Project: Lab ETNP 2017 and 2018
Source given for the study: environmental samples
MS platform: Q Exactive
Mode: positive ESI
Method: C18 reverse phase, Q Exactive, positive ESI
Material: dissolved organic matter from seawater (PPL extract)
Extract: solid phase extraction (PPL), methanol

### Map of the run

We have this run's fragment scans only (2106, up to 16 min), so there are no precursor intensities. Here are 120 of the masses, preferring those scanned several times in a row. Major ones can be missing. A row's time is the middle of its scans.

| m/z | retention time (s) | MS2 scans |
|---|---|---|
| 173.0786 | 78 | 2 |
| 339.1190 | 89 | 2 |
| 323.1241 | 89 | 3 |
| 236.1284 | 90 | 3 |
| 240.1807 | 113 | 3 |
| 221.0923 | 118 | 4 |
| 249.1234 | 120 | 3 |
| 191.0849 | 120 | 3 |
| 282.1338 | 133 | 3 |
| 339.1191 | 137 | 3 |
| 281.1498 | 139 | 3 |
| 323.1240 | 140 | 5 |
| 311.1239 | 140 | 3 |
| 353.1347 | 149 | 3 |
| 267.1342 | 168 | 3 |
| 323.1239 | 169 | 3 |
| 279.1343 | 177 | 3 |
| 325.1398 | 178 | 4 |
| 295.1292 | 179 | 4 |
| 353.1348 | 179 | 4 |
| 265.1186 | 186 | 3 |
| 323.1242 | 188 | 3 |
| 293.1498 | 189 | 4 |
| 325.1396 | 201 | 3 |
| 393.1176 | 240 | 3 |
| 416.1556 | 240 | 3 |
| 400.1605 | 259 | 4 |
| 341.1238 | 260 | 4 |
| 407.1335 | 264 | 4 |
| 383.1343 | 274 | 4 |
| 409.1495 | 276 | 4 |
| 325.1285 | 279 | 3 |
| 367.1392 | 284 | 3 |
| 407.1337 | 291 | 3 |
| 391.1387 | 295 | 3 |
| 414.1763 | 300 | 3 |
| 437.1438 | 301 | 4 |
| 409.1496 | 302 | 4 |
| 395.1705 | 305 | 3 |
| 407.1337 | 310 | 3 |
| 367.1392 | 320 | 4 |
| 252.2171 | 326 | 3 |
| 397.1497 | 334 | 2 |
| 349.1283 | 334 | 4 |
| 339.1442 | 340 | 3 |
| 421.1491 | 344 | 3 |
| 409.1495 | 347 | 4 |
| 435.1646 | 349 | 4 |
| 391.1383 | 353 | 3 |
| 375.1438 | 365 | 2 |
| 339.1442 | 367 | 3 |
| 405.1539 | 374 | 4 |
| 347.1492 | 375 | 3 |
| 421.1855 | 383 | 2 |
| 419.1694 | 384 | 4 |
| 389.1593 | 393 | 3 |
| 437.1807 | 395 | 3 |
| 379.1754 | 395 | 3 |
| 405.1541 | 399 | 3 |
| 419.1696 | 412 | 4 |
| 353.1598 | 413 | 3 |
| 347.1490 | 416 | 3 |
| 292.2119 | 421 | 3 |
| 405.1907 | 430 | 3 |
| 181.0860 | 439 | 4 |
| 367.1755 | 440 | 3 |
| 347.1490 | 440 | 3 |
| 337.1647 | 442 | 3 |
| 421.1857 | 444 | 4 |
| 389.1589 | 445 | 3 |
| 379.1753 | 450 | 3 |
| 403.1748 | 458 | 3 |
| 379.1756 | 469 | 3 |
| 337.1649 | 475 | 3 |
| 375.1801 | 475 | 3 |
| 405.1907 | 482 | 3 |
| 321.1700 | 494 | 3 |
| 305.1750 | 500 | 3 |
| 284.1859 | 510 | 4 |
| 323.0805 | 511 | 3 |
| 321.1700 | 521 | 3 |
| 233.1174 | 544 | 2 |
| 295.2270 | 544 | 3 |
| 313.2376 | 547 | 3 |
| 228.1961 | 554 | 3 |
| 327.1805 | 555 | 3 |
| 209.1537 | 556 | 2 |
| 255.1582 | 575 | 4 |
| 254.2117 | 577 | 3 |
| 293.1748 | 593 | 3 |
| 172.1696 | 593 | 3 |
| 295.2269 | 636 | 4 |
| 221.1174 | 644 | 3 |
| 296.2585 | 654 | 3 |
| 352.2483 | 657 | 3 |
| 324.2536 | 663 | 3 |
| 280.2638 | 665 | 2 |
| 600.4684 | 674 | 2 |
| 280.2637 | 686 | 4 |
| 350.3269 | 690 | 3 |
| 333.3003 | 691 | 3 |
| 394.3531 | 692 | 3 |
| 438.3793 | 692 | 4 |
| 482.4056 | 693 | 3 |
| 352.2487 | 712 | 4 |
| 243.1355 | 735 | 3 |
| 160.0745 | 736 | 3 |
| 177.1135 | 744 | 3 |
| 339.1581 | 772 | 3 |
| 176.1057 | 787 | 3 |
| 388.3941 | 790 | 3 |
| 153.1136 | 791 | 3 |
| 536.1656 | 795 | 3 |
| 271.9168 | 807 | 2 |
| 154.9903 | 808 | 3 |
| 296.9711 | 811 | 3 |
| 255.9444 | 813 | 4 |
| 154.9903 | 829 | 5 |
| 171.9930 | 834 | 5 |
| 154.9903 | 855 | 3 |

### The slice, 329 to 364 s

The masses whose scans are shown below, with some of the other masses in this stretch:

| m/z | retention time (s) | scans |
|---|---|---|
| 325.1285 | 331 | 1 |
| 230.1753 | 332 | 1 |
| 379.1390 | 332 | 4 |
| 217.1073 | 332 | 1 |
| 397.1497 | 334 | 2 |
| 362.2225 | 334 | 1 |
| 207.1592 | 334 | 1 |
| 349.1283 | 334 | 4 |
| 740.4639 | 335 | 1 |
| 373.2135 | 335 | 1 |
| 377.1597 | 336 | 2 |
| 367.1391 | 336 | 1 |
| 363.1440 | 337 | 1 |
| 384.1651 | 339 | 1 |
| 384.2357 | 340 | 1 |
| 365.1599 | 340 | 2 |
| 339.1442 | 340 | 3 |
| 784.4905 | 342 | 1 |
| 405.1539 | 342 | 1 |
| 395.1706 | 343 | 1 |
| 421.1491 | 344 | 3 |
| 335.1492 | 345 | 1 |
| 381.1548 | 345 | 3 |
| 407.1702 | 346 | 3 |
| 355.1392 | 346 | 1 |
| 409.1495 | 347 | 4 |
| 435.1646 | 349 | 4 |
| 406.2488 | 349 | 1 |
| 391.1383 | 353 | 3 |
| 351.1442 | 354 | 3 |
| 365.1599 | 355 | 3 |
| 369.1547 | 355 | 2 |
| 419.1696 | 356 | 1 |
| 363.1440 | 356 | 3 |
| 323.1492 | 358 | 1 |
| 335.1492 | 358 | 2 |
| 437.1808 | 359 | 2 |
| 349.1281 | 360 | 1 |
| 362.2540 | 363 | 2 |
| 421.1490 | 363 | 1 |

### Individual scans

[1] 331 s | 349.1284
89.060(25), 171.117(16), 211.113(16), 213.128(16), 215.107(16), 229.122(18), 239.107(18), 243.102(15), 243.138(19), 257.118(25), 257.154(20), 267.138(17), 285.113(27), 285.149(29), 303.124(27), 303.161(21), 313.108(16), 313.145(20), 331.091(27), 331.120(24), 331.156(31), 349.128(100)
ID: Tentative composition C18H21O7+. (p = 0.79).
Peak assignments:
- m/z 349.128 C18H21O7+ (precursor)
- m/z 313.108 C18H17O5+ (2 H2O lost)
- m/z 303.124 C17H19O5+ (CH2O2 lost)
- m/z 285.113 C17H17O4+ (CH2O2 + H2O lost)
- m/z 257.118 C16H17O3+ (C2H4O4 lost)
- m/z 243.138 C16H19O2+
- m/z 243.102 C15H15O3+
- m/z 239.107 C16H15O2+
- m/z 229.122 C15H17O2+
- m/z 215.107 C14H15O2+
- m/z 213.128 C15H17O+
- m/z 211.113 C15H15O+
- m/z 171.117 C13H15+
- m/z 89.060 C4H9O2+

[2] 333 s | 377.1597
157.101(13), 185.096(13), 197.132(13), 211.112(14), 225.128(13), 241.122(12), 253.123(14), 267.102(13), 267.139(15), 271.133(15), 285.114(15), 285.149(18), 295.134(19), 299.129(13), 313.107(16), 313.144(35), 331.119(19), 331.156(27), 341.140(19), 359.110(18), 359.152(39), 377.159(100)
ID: Ion C20H25O7+, likely [M+H]+ of C20H24O7; structure open. (p = 0.75).
Structure candidates for C20H24O7 [M+H]+, most likely first:
- Ailanthone, C=C1C(O)C2(O)OCC34C(CC5C(C)=CC(=O)C(O)C5(C)C23)OC(=O)CC14 0.07
- CC1C(=O)OC2CC34C5CC(C(C)(C)C)C36CC(=O)OC6OC4(C(=O)O5)C21 0.05
- Shinjudilactone, CC1=CC(=O)C(O)C2(C)C1CC1OC(=O)CC3C(C)C4(O)C(=O)OCC13C42 0.05
- something else 0.83
Peak assignments:
- m/z 377.159 C20H25O7+ (precursor)
- m/z 331.119 C18H19O6+ (C2H6O lost)
- m/z 313.144 C19H21O4+ (CH2O2 + H2O lost)
- m/z 313.107 C18H17O5+
- m/z 295.134 C19H19O3+
- m/z 285.149 C18H21O3+ (C2H4O4 lost)
- m/z 271.133 C17H19O3+
- m/z 267.139 C18H19O2+
- m/z 267.102 C17H15O3+
- m/z 253.123 C17H17O2+
- m/z 241.122 C16H17O2+
- m/z 225.128 C16H17O+
- m/z 211.112 C15H15O+
- m/z 197.132 C15H17+
- m/z 185.096 C13H13O+
- m/z 157.101 C12H13+

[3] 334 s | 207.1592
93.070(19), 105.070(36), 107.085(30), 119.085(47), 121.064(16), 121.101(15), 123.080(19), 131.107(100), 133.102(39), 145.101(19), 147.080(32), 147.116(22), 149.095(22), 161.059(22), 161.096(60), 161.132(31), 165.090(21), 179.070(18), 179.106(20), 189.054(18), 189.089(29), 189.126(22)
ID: Ion C10H23O4+, likely [M+H]+ of C10H22O4; structure open.

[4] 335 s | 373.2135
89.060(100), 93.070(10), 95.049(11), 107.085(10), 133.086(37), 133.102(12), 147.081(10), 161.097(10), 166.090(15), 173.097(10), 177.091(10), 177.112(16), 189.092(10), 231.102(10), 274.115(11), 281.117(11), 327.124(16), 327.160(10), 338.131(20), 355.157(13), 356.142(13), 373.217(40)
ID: By mass alone: 133.102 C10H13+, 133.086 C6H13O3+, 107.085 C8H11+, 95.049 C6H7O+, 93.070 C7H9+, 89.060 C4H9O2+. Commonly read as 133.086 (polyethylene glycol unit), 89.060 (polyethylene glycol unit), though other structures fit. Formula: undetermined. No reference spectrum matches.

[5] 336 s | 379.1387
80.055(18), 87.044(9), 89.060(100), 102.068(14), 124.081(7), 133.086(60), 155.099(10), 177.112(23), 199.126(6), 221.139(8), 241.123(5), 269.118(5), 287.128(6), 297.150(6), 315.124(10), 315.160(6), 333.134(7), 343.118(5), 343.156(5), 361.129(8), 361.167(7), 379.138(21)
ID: Ion formula C19H23O8+; adduct and structure open. (p = 0.97).
Peak assignments:
- m/z 379.138 C19H23O8+ (precursor)
- m/z 361.129 C19H21O7+ (H2O lost)
- m/z 343.118 C19H19O6+ (2 H2O lost)
- m/z 333.134 C18H21O6+ (CH2O2 lost)
- m/z 315.124 C18H19O5+ (CH2O2 + H2O lost)
- m/z 287.128 C17H19O4+ (C2H4O4 lost)
- m/z 269.118 C17H17O3+
- m/z 241.123 C16H17O2+
- m/z 177.112 C8H17O4+
- m/z 133.086 C6H13O3+
- m/z 89.060 C4H9O2+
- m/z 87.044 C4H7O2+

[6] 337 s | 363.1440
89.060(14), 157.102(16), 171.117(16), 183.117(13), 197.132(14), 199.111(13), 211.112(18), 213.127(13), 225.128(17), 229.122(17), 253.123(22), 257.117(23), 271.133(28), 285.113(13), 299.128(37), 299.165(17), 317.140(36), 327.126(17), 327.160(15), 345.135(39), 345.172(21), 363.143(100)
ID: Ion C19H23O7+, likely [M+H]+ of C19H22O7; structure open. (p = 0.89).
Peak assignments:
- m/z 363.143 C19H23O7+ (precursor)
- m/z 345.135 C19H21O6+ (H2O lost)
- m/z 299.128 C18H19O4+ (CH2O2 + H2O lost)
- m/z 285.113 C17H17O4+ (C2H6O3 lost)
- m/z 271.133 C17H19O3+ (C2H4O4 lost)
- m/z 257.117 C16H17O3+
- m/z 253.123 C17H17O2+
- m/z 229.122 C15H17O2+
- m/z 225.128 C16H17O+
- m/z 213.127 C15H17O+
- m/z 211.112 C15H15O+
- m/z 199.111 C14H15O+
- m/z 197.132 C15H17+
- m/z 183.117 C14H15+
- m/z 171.117 C13H15+
- m/z 157.102 C12H13+
- m/z 89.060 C4H9O2+

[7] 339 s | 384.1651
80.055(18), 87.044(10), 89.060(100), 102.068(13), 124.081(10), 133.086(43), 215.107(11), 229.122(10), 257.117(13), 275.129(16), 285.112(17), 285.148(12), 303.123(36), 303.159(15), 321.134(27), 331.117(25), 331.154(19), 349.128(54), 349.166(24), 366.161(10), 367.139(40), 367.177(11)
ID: Ion C18H26NO8+, likely [M+NH4]+ of C18H22O8; structure open. (p = 0.94).
Peak assignments:
- m/z 367.139 C18H23O8+ (NH3 lost)
- m/z 349.128 C18H21O7+ (H2O + NH3 lost)
- m/z 331.117 C18H19O6+ (2 H2O + NH3 lost)
- m/z 321.134 C17H21O6+ (CH5NO2 lost)
- m/z 303.123 C17H19O5+
- m/z 285.112 C17H17O4+
- m/z 275.129 C16H19O4+
- m/z 257.117 C16H17O3+
- m/z 229.122 C15H17O2+
- m/z 215.107 C14H15O2+
- m/z 133.086 C6H13O3+
- m/z 89.060 C4H9O2+
- m/z 87.044 C4H7O2+

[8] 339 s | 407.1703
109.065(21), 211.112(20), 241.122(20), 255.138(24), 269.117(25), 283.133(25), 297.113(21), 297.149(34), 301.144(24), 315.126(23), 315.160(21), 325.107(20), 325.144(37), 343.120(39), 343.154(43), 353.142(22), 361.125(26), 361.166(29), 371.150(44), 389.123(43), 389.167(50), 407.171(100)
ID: Ion C21H27O8+, likely [M+H]+ of C21H26O8; structure open. (p = 0.75).
Peak assignments:
- m/z 407.171 C21H27O8+ (precursor)
- m/z 371.150 C21H23O6+ (2 H2O lost)
- m/z 343.154 C20H23O5+ (CH2O2 + H2O lost)
- m/z 325.144 C20H21O4+
- m/z 325.107 C19H17O5+
- m/z 315.160 C19H23O4+ (C2H4O4 lost)
- m/z 301.144 C18H21O4+
- m/z 297.149 C19H21O3+
- m/z 297.113 C18H17O4+
- m/z 283.133 C18H19O3+
- m/z 269.117 C17H17O3+
- m/z 255.138 C17H19O2+
- m/z 241.122 C16H17O2+
- m/z 211.112 C15H15O+
- m/z 109.065 C7H9O+

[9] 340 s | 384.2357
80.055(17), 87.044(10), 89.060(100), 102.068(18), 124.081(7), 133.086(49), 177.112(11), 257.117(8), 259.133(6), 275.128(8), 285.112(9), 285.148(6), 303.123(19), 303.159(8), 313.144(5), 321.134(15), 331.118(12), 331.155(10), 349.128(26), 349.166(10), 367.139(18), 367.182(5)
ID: Ion C18H35NNaO6+, likely [M+Na]+ of C18H35NO6; structure open. (p = 0.92). Class: Carboxylic acids and derivatives. Another ion of the same compound would help confirm this.
Peak assignments:
- m/z 177.112 C8H17O4+
- m/z 133.086 C6H13O3+
- m/z 89.060 C4H9O2+
- m/z 87.044 C4H7O2+

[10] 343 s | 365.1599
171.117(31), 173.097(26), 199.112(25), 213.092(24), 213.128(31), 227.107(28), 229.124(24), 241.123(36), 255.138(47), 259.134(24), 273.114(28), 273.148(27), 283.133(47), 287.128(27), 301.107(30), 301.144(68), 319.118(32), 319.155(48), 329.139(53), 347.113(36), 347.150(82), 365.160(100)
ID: Ion C19H25O7+, likely [M+H]+ of C19H24O7; structure open. (p = 0.90).
Peak assignments:
- m/z 365.160 C19H25O7+ (precursor)
- m/z 329.139 C19H21O5+ (2 H2O lost)
- m/z 319.155 C18H23O5+ (CH2O2 lost)
- m/z 319.118 C17H19O6+ (C2H6O lost)
- m/z 301.144 C18H21O4+ (CH2O2 + H2O lost)
- m/z 301.107 C17H17O5+
- m/z 287.128 C17H19O4+ (C2H6O3 lost)
- m/z 283.133 C18H19O3+
- m/z 273.148 C17H21O3+ (C2H4O4 lost)
- m/z 259.134 C16H19O3+
- m/z 255.138 C17H19O2+
- m/z 241.123 C16H17O2+
- m/z 227.107 C15H15O2+
- m/z 213.128 C15H17O+
- m/z 213.092 C14H13O2+
- m/z 199.112 C14H15O+
- m/z 173.097 C12H13O+
- m/z 171.117 C13H15+

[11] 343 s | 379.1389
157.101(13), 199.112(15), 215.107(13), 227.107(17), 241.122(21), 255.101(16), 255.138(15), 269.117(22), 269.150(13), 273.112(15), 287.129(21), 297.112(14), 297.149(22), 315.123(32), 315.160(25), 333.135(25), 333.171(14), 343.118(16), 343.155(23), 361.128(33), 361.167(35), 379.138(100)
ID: Ion formula C19H23O8+; adduct and structure open. (p = 0.98).
Peak assignments:
- m/z 379.138 C19H23O8+ (precursor)
- m/z 361.128 C19H21O7+ (H2O lost)
- m/z 343.118 C19H19O6+ (2 H2O lost)
- m/z 315.123 C18H19O5+ (CH2O2 + H2O lost)
- m/z 297.112 C18H17O4+
- m/z 287.129 C17H19O4+ (C2H4O4 lost)
- m/z 273.112 C16H17O4+
- m/z 269.117 C17H17O3+
- m/z 255.138 C17H19O2+
- m/z 255.101 C16H15O3+
- m/z 241.122 C16H17O2+
- m/z 227.107 C15H15O2+
- m/z 215.107 C14H15O2+
- m/z 199.112 C14H15O+
- m/z 157.101 C12H13+

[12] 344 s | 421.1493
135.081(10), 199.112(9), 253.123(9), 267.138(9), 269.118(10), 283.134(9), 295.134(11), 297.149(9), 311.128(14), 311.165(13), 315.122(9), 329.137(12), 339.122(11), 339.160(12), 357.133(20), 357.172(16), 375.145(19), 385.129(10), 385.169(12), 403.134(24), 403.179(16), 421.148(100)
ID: Ion formula C21H25O9+; adduct and structure open. (p = 0.92).
Peak assignments:
- m/z 421.148 C21H25O9+ (precursor)
- m/z 385.129 C21H21O7+ (2 H2O lost)
- m/z 375.145 C20H23O7+ (CH2O2 lost)
- m/z 357.133 C20H21O6+ (CH2O2 + H2O lost)
- m/z 339.122 C20H19O5+
- m/z 311.128 C19H19O4+
- m/z 297.149 C19H21O3+
- m/z 295.134 C19H19O3+
- m/z 283.134 C18H19O3+
- m/z 269.118 C17H17O3+
- m/z 267.138 C18H19O2+
- m/z 253.123 C17H17O2+
- m/z 199.112 C14H15O+
- m/z 135.081 C9H11O+

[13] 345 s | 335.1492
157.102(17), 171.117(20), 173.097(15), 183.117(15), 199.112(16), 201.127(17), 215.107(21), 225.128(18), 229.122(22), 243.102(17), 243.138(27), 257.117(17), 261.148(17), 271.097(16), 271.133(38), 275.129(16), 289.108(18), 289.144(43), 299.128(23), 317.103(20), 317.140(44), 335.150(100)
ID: Ion C18H23O6+, likely [M+H]+ of C18H22O6; structure open. (p = 0.73).
Peak assignments:
- m/z 335.150 C18H23O6+ (precursor)
- m/z 299.128 C18H19O4+ (2 H2O lost)
- m/z 289.144 C17H21O4+ (CH2O2 lost)
- m/z 289.108 C16H17O5+ (C2H6O lost)
- m/z 275.129 C16H19O4+ (C2H4O2 lost)
- m/z 271.133 C17H19O3+ (CH2O2 + H2O lost)
- m/z 271.097 C16H15O4+
- m/z 261.148 C16H21O3+ (C2H2O3 lost)
- m/z 257.117 C16H17O3+ (C2H6O3 lost)
- m/z 243.138 C16H19O2+ (C2H4O4 lost)
- m/z 243.102 C15H15O3+ (C3H8O3 lost)
- m/z 229.122 C15H17O2+
- m/z 225.128 C16H17O+
- m/z 215.107 C14H15O2+
- m/z 201.127 C14H17O+
- m/z 199.112 C14H15O+
- m/z 183.117 C14H15+
- m/z 173.097 C12H13O+
- m/z 171.117 C13H15+
- m/z 157.102 C12H13+

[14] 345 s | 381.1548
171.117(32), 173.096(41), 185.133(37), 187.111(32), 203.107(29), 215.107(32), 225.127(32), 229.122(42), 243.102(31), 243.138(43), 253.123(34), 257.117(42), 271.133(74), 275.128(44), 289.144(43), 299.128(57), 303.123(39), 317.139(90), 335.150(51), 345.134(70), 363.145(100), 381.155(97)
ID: Ion C19H25O8+, likely [M+H]+ of C19H24O8; structure open. (p = 0.96).
Peak assignments:
- m/z 381.155 C19H25O8+ (precursor)
- m/z 345.134 C19H21O6+ (2 H2O lost)
- m/z 335.150 C18H23O6+ (CH2O2 lost)
- m/z 317.139 C18H21O5+ (CH2O2 + H2O lost)
- m/z 303.123 C17H19O5+ (C2H6O3 lost)
- m/z 299.128 C18H19O4+
- m/z 289.144 C17H21O4+ (C2H4O4 lost)
- m/z 275.128 C16H19O4+
- m/z 271.133 C17H19O3+
- m/z 257.117 C16H17O3+
- m/z 253.123 C17H17O2+
- m/z 243.138 C16H19O2+
- m/z 243.102 C15H15O3+
- m/z 229.122 C15H17O2+
- m/z 225.127 C16H17O+
- m/z 215.107 C14H15O2+
- m/z 203.107 C13H15O2+
- m/z 187.111 C13H15O+
- m/z 185.133 C14H17+
- m/z 173.096 C12H13O+
- m/z 171.117 C13H15+

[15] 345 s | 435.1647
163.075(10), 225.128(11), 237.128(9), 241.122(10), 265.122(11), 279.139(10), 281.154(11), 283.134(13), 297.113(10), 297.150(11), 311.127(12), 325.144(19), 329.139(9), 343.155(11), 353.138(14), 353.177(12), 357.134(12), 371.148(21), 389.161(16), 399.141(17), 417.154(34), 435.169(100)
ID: Losses from the precursor: H2O to 417.154, CH2O2 + H2O to 371.148. Formula: undetermined. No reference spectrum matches.

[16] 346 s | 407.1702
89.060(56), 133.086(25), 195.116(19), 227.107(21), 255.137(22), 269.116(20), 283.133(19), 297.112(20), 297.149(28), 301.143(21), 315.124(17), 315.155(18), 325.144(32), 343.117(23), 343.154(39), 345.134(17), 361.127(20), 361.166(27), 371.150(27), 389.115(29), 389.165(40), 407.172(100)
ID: Ion C21H27O8+, likely [M+H]+ of C21H26O8; structure open. (p = 0.89). Class: Prenol lipids.
Peak assignments:
- m/z 407.172 C21H27O8+ (precursor)
- m/z 345.134 C19H21O6+ (C2H6O2 lost)
- m/z 343.154 C20H23O5+ (CH2O2 + H2O lost)
- m/z 343.117 C19H19O6+
- m/z 325.144 C20H21O4+
- m/z 315.124 C18H19O5+ (C3H8O3 lost)
- m/z 301.143 C18H21O4+
- m/z 297.149 C19H21O3+
- m/z 297.112 C18H17O4+
- m/z 283.133 C18H19O3+
- m/z 227.107 C15H15O2+
- m/z 195.116 C15H15+
- m/z 133.086 C6H13O3+
- m/z 89.060 C4H9O2+

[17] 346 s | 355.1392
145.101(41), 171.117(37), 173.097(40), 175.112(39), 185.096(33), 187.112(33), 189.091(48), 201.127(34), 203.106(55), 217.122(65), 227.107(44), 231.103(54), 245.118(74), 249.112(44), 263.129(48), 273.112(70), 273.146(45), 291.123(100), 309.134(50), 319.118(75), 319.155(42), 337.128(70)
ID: Ion C17H23O8+, likely [M+H]+ of C17H22O8; structure open. (p = 0.94).
Peak assignments:
- m/z 337.128 C17H21O7+ (H2O lost)
- m/z 319.118 C17H19O6+ (2 H2O lost)
- m/z 309.134 C16H21O6+ (CH2O2 lost)
- m/z 291.123 C16H19O5+ (CH2O2 + H2O lost)
- m/z 273.112 C16H17O4+
- m/z 263.129 C15H19O4+ (C2H4O4 lost)
- m/z 249.112 C14H17O4+
- m/z 245.118 C15H17O3+
- m/z 231.103 C14H15O3+
- m/z 227.107 C15H15O2+
- m/z 217.122 C14H17O2+
- m/z 203.106 C13H15O2+
- m/z 201.127 C14H17O+
- m/z 189.091 C12H13O2+
- m/z 187.112 C13H15O+
- m/z 185.096 C13H13O+
- m/z 175.112 C12H15O+
- m/z 173.097 C12H13O+
- m/z 171.117 C13H15+
- m/z 145.101 C11H13+

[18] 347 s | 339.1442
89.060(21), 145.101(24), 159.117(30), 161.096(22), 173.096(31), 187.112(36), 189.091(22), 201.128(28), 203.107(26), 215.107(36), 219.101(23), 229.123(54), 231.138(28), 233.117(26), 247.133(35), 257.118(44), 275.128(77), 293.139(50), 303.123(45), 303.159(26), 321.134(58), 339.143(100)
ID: Ion C17H23O7+, likely [M+H]+ of C17H22O7; structure open. (p = 0.96).
Peak assignments:
- m/z 339.143 C17H23O7+ (precursor)
- m/z 321.134 C17H21O6+ (H2O lost)
- m/z 303.123 C17H19O5+ (2 H2O lost)
- m/z 293.139 C16H21O5+ (CH2O2 lost)
- m/z 275.128 C16H19O4+ (CH2O2 + H2O lost)
- m/z 257.118 C16H17O3+
- m/z 247.133 C15H19O3+ (C2H4O4 lost)
- m/z 233.117 C14H17O3+
- m/z 231.138 C15H19O2+
- m/z 229.123 C15H17O2+
- m/z 219.101 C13H15O3+
- m/z 215.107 C14H15O2+
- m/z 203.107 C13H15O2+
- m/z 201.128 C14H17O+
- m/z 189.091 C12H13O2+
- m/z 187.112 C13H15O+
- m/z 173.096 C12H13O+
- m/z 161.096 C11H13O+
- m/z 159.117 C12H15+
- m/z 145.101 C11H13+
- m/z 89.060 C4H9O2+

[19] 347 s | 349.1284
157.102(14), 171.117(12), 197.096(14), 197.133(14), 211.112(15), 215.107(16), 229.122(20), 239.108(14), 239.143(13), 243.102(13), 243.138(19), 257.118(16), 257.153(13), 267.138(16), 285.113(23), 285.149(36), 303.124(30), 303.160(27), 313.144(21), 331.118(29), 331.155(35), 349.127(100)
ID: Appears at about the same time as scan 7, and the two masses fit one molecule, C18H22O8, as [M+NH4]+ there and [M+H-H2O]+ here. That would make the ion C18H21O7+.
Peak assignments:
- m/z 349.127 C18H21O7+ (precursor)
- m/z 331.118 C18H19O6+ (H2O lost)
- m/z 303.124 C17H19O5+ (CH2O2 lost)
- m/z 285.113 C17H17O4+ (CH2O2 + H2O lost)
- m/z 257.118 C16H17O3+ (C2H4O4 lost)
- m/z 243.138 C16H19O2+
- m/z 243.102 C15H15O3+
- m/z 239.108 C16H15O2+
- m/z 229.122 C15H17O2+
- m/z 215.107 C14H15O2+
- m/z 211.112 C15H15O+
- m/z 197.133 C15H17+
- m/z 197.096 C14H13O+
- m/z 171.117 C13H15+
- m/z 157.102 C12H13+

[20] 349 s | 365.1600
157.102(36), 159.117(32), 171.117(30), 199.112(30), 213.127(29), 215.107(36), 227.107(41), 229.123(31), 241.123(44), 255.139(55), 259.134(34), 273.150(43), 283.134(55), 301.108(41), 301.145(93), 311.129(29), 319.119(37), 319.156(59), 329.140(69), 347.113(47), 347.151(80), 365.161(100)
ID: Ion C19H25O7+, likely [M+H]+ of C19H24O7; structure open. (p = 0.92).
Peak assignments:
- m/z 365.161 C19H25O7+ (precursor)
- m/z 319.119 C17H19O6+ (C2H6O lost)
- m/z 311.129 C19H19O4+ (3 H2O lost)
- m/z 283.134 C18H19O3+
- m/z 273.150 C17H21O3+ (C2H4O4 lost)
- m/z 255.139 C17H19O2+
- m/z 241.123 C16H17O2+
- m/z 229.123 C15H17O2+
- m/z 227.107 C15H15O2+
- m/z 215.107 C14H15O2+
- m/z 213.127 C15H17O+
- m/z 199.112 C14H15O+
- m/z 171.117 C13H15+
- m/z 159.117 C12H15+
- m/z 157.102 C12H13+

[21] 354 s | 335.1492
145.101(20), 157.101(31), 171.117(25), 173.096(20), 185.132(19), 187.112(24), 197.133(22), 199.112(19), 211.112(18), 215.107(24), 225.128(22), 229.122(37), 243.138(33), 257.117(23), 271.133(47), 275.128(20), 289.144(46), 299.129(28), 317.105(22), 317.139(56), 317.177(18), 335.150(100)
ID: Ion formula C18H23O6+; adduct and structure open. (p = 1.00).
Peak assignments:
- m/z 335.150 C18H23O6+ (precursor)
- m/z 317.139 C18H21O5+ (H2O lost)
- m/z 299.129 C18H19O4+ (2 H2O lost)
- m/z 289.144 C17H21O4+ (CH2O2 lost)
- m/z 275.128 C16H19O4+ (C2H4O2 lost)
- m/z 271.133 C17H19O3+ (CH2O2 + H2O lost)
- m/z 257.117 C16H17O3+ (C2H6O3 lost)
- m/z 243.138 C16H19O2+ (C2H4O4 lost)
- m/z 229.122 C15H17O2+
- m/z 225.128 C16H17O+
- m/z 215.107 C14H15O2+
- m/z 211.112 C15H15O+
- m/z 199.112 C14H15O+
- m/z 197.133 C15H17+
- m/z 187.112 C13H15O+
- m/z 185.132 C14H17+
- m/z 173.096 C12H13O+
- m/z 171.117 C13H15+
- m/z 157.101 C12H13+
- m/z 145.101 C11H13+

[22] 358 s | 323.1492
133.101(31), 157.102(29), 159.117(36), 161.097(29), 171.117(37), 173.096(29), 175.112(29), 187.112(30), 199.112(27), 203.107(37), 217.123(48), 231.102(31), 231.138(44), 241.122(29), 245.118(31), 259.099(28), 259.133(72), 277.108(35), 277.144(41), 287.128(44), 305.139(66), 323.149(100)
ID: Ion formula C17H23O6+; adduct and structure open. (p = 0.96).
Peak assignments:
- m/z 323.149 C17H23O6+ (precursor)
- m/z 305.139 C17H21O5+ (H2O lost)
- m/z 287.128 C17H19O4+ (2 H2O lost)
- m/z 277.144 C16H21O4+ (CH2O2 lost)
- m/z 277.108 C15H17O5+ (C2H6O lost)
- m/z 259.133 C16H19O3+ (CH2O2 + H2O lost)
- m/z 245.118 C15H17O3+ (C2H6O3 lost)
- m/z 241.122 C16H17O2+
- m/z 231.138 C15H19O2+ (C2H4O4 lost)
- m/z 231.102 C14H15O3+ (C3H8O3 lost)
- m/z 217.123 C14H17O2+
- m/z 203.107 C13H15O2+
- m/z 199.112 C14H15O+
- m/z 187.112 C13H15O+
- m/z 175.112 C12H15O+
- m/z 173.096 C12H13O+
- m/z 171.117 C13H15+
- m/z 161.097 C11H13O+
- m/z 159.117 C12H15+
- m/z 157.102 C12H13+
- m/z 133.101 C10H13+

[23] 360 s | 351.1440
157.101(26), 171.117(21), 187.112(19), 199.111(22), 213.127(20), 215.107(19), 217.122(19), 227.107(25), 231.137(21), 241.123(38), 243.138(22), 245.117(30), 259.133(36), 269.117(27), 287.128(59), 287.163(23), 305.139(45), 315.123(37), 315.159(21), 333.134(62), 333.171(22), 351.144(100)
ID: Ion formula C18H23O7+; adduct and structure open. (p = 1.00).
Peak assignments:
- m/z 351.144 C18H23O7+ (precursor)
- m/z 333.134 C18H21O6+ (H2O lost)
- m/z 315.123 C18H19O5+ (2 H2O lost)
- m/z 305.139 C17H21O5+ (CH2O2 lost)
- m/z 287.128 C17H19O4+ (CH2O2 + H2O lost)
- m/z 269.117 C17H17O3+
- m/z 259.133 C16H19O3+ (C2H4O4 lost)
- m/z 245.117 C15H17O3+
- m/z 243.138 C16H19O2+
- m/z 241.123 C16H17O2+
- m/z 231.137 C15H19O2+
- m/z 227.107 C15H15O2+
- m/z 217.122 C14H17O2+
- m/z 215.107 C14H15O2+
- m/z 213.127 C15H17O+
- m/z 199.111 C14H15O+
- m/z 187.112 C13H15O+
- m/z 171.117 C13H15+
- m/z 157.101 C12H13+

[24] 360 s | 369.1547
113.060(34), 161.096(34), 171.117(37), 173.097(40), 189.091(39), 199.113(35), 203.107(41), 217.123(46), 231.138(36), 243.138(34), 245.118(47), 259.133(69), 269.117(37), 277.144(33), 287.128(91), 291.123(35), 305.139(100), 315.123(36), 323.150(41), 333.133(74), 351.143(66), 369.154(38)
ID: Ion C18H25O8+, likely [M+H]+ of C18H24O8; structure open. (p = 0.97).
Peak assignments:
- m/z 369.154 C18H25O8+ (precursor)
- m/z 333.133 C18H21O6+ (2 H2O lost)
- m/z 323.150 C17H23O6+ (CH2O2 lost)
- m/z 315.123 C18H19O5+ (3 H2O lost)
- m/z 305.139 C17H21O5+ (CH2O2 + H2O lost)
- m/z 291.123 C16H19O5+ (C2H6O3 lost)
- m/z 287.128 C17H19O4+
- m/z 277.144 C16H21O4+ (C2H4O4 lost)
- m/z 269.117 C17H17O3+
- m/z 259.133 C16H19O3+
- m/z 245.118 C15H17O3+
- m/z 243.138 C16H19O2+
- m/z 231.138 C15H19O2+
- m/z 217.123 C14H17O2+
- m/z 203.107 C13H15O2+
- m/z 199.113 C14H15O+
- m/z 189.091 C12H13O2+
- m/z 173.097 C12H13O+
- m/z 171.117 C13H15+
- m/z 161.096 C11H13O+
- m/z 113.060 C6H9O2+

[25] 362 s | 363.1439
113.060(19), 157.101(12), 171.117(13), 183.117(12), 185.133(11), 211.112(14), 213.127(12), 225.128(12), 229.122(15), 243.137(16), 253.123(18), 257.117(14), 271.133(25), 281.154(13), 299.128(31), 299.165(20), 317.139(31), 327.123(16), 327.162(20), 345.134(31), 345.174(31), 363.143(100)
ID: Ion formula C19H23O7+; adduct and structure open. (p = 0.99).
Peak assignments:
- m/z 363.143 C19H23O7+ (precursor)
- m/z 345.134 C19H21O6+ (H2O lost)
- m/z 327.123 C19H19O5+ (2 H2O lost)
- m/z 317.139 C18H21O5+ (CH2O2 lost)
- m/z 299.128 C18H19O4+ (CH2O2 + H2O lost)
- m/z 271.133 C17H19O3+ (C2H4O4 lost)
- m/z 257.117 C16H17O3+
- m/z 253.123 C17H17O2+
- m/z 229.122 C15H17O2+
- m/z 225.128 C16H17O+
- m/z 213.127 C15H17O+
- m/z 211.112 C15H15O+
- m/z 185.133 C14H17+
- m/z 183.117 C14H15+
- m/z 171.117 C13H15+
- m/z 157.101 C12H13+
- m/z 113.060 C6H9O2+

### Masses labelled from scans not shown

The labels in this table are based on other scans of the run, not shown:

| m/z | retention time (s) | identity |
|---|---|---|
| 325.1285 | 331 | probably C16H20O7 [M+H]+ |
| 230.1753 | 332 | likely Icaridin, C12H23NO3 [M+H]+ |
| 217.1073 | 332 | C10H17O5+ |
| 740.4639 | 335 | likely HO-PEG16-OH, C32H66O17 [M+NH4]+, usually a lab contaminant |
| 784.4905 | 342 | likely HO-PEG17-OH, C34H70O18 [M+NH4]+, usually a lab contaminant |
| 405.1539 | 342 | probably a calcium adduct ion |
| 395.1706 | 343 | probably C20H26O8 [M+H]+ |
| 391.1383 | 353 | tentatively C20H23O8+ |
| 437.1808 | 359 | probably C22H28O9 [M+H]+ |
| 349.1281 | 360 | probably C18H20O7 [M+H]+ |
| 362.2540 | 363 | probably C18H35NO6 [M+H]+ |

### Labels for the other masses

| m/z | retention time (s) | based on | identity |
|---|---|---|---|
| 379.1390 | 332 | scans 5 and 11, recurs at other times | C19H23O8+ (perhaps background, or a peak's tail) |
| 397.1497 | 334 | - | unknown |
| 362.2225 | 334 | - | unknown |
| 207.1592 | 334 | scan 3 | probably C10H22O4 [M+H]+ |
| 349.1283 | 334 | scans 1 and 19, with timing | probably [M+H-H2O]+ of the molecule that gives 384.1651 (C18H22O8) |
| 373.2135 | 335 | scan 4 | unknown |
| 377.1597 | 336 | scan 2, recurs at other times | probably C20H24O7 [M+H]+ (perhaps background, or a peak's tail) |
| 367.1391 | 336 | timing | probably [M+H]+ of the molecule that gives 384.1651 (C18H22O8) |
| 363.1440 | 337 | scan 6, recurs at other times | probably C19H22O7 [M+H]+ (perhaps background, or a peak's tail) |
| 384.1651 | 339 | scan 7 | probably C18H22O8 [M+NH4]+ |
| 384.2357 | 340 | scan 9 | probably C18H35NO6 [M+Na]+ |
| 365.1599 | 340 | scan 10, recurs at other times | probably C19H24O7 [M+H]+ (perhaps background, or a peak's tail) |
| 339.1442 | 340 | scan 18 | probably C17H22O7 [M+H]+ |
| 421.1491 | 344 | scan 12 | C21H25O9+ |
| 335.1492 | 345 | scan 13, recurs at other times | probably C18H22O6 [M+H]+ (perhaps background, or a peak's tail) |
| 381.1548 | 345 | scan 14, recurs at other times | probably C19H24O8 [M+H]+ (perhaps background, or a peak's tail) |
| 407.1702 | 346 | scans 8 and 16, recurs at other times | probably C21H26O8 [M+H]+ (perhaps background, or a peak's tail) |
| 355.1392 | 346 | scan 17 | probably C17H22O8 [M+H]+ |
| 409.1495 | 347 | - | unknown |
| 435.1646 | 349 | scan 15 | unknown |
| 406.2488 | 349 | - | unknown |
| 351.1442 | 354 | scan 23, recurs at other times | C18H23O7+ (perhaps background, or a peak's tail) |
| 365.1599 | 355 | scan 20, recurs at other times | probably C19H24O7 [M+H]+ (perhaps background, or a peak's tail) |
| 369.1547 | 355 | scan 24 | probably C18H24O8 [M+H]+ |
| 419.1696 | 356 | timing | probably [M+H-H2O]+ of the molecule that gives 437.1808 (C22H28O9) |
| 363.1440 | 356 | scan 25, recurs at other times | C19H23O7+ (perhaps background, or a peak's tail) |
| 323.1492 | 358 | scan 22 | C17H23O6+ |
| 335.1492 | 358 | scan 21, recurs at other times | C18H23O6+ (perhaps background, or a peak's tail) |
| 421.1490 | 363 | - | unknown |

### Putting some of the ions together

- At 339 s, 3 masses probably come from one molecule, C18H22O8: 384.1651 [M+NH4]+, 367.1391 [M+H]+ and 349.1283 [M+H-H2O]+.
- At 359 s, 2 masses probably come from one molecule, C22H28O9: 437.1808 [M+H]+ and 419.1696 [M+H-H2O]+.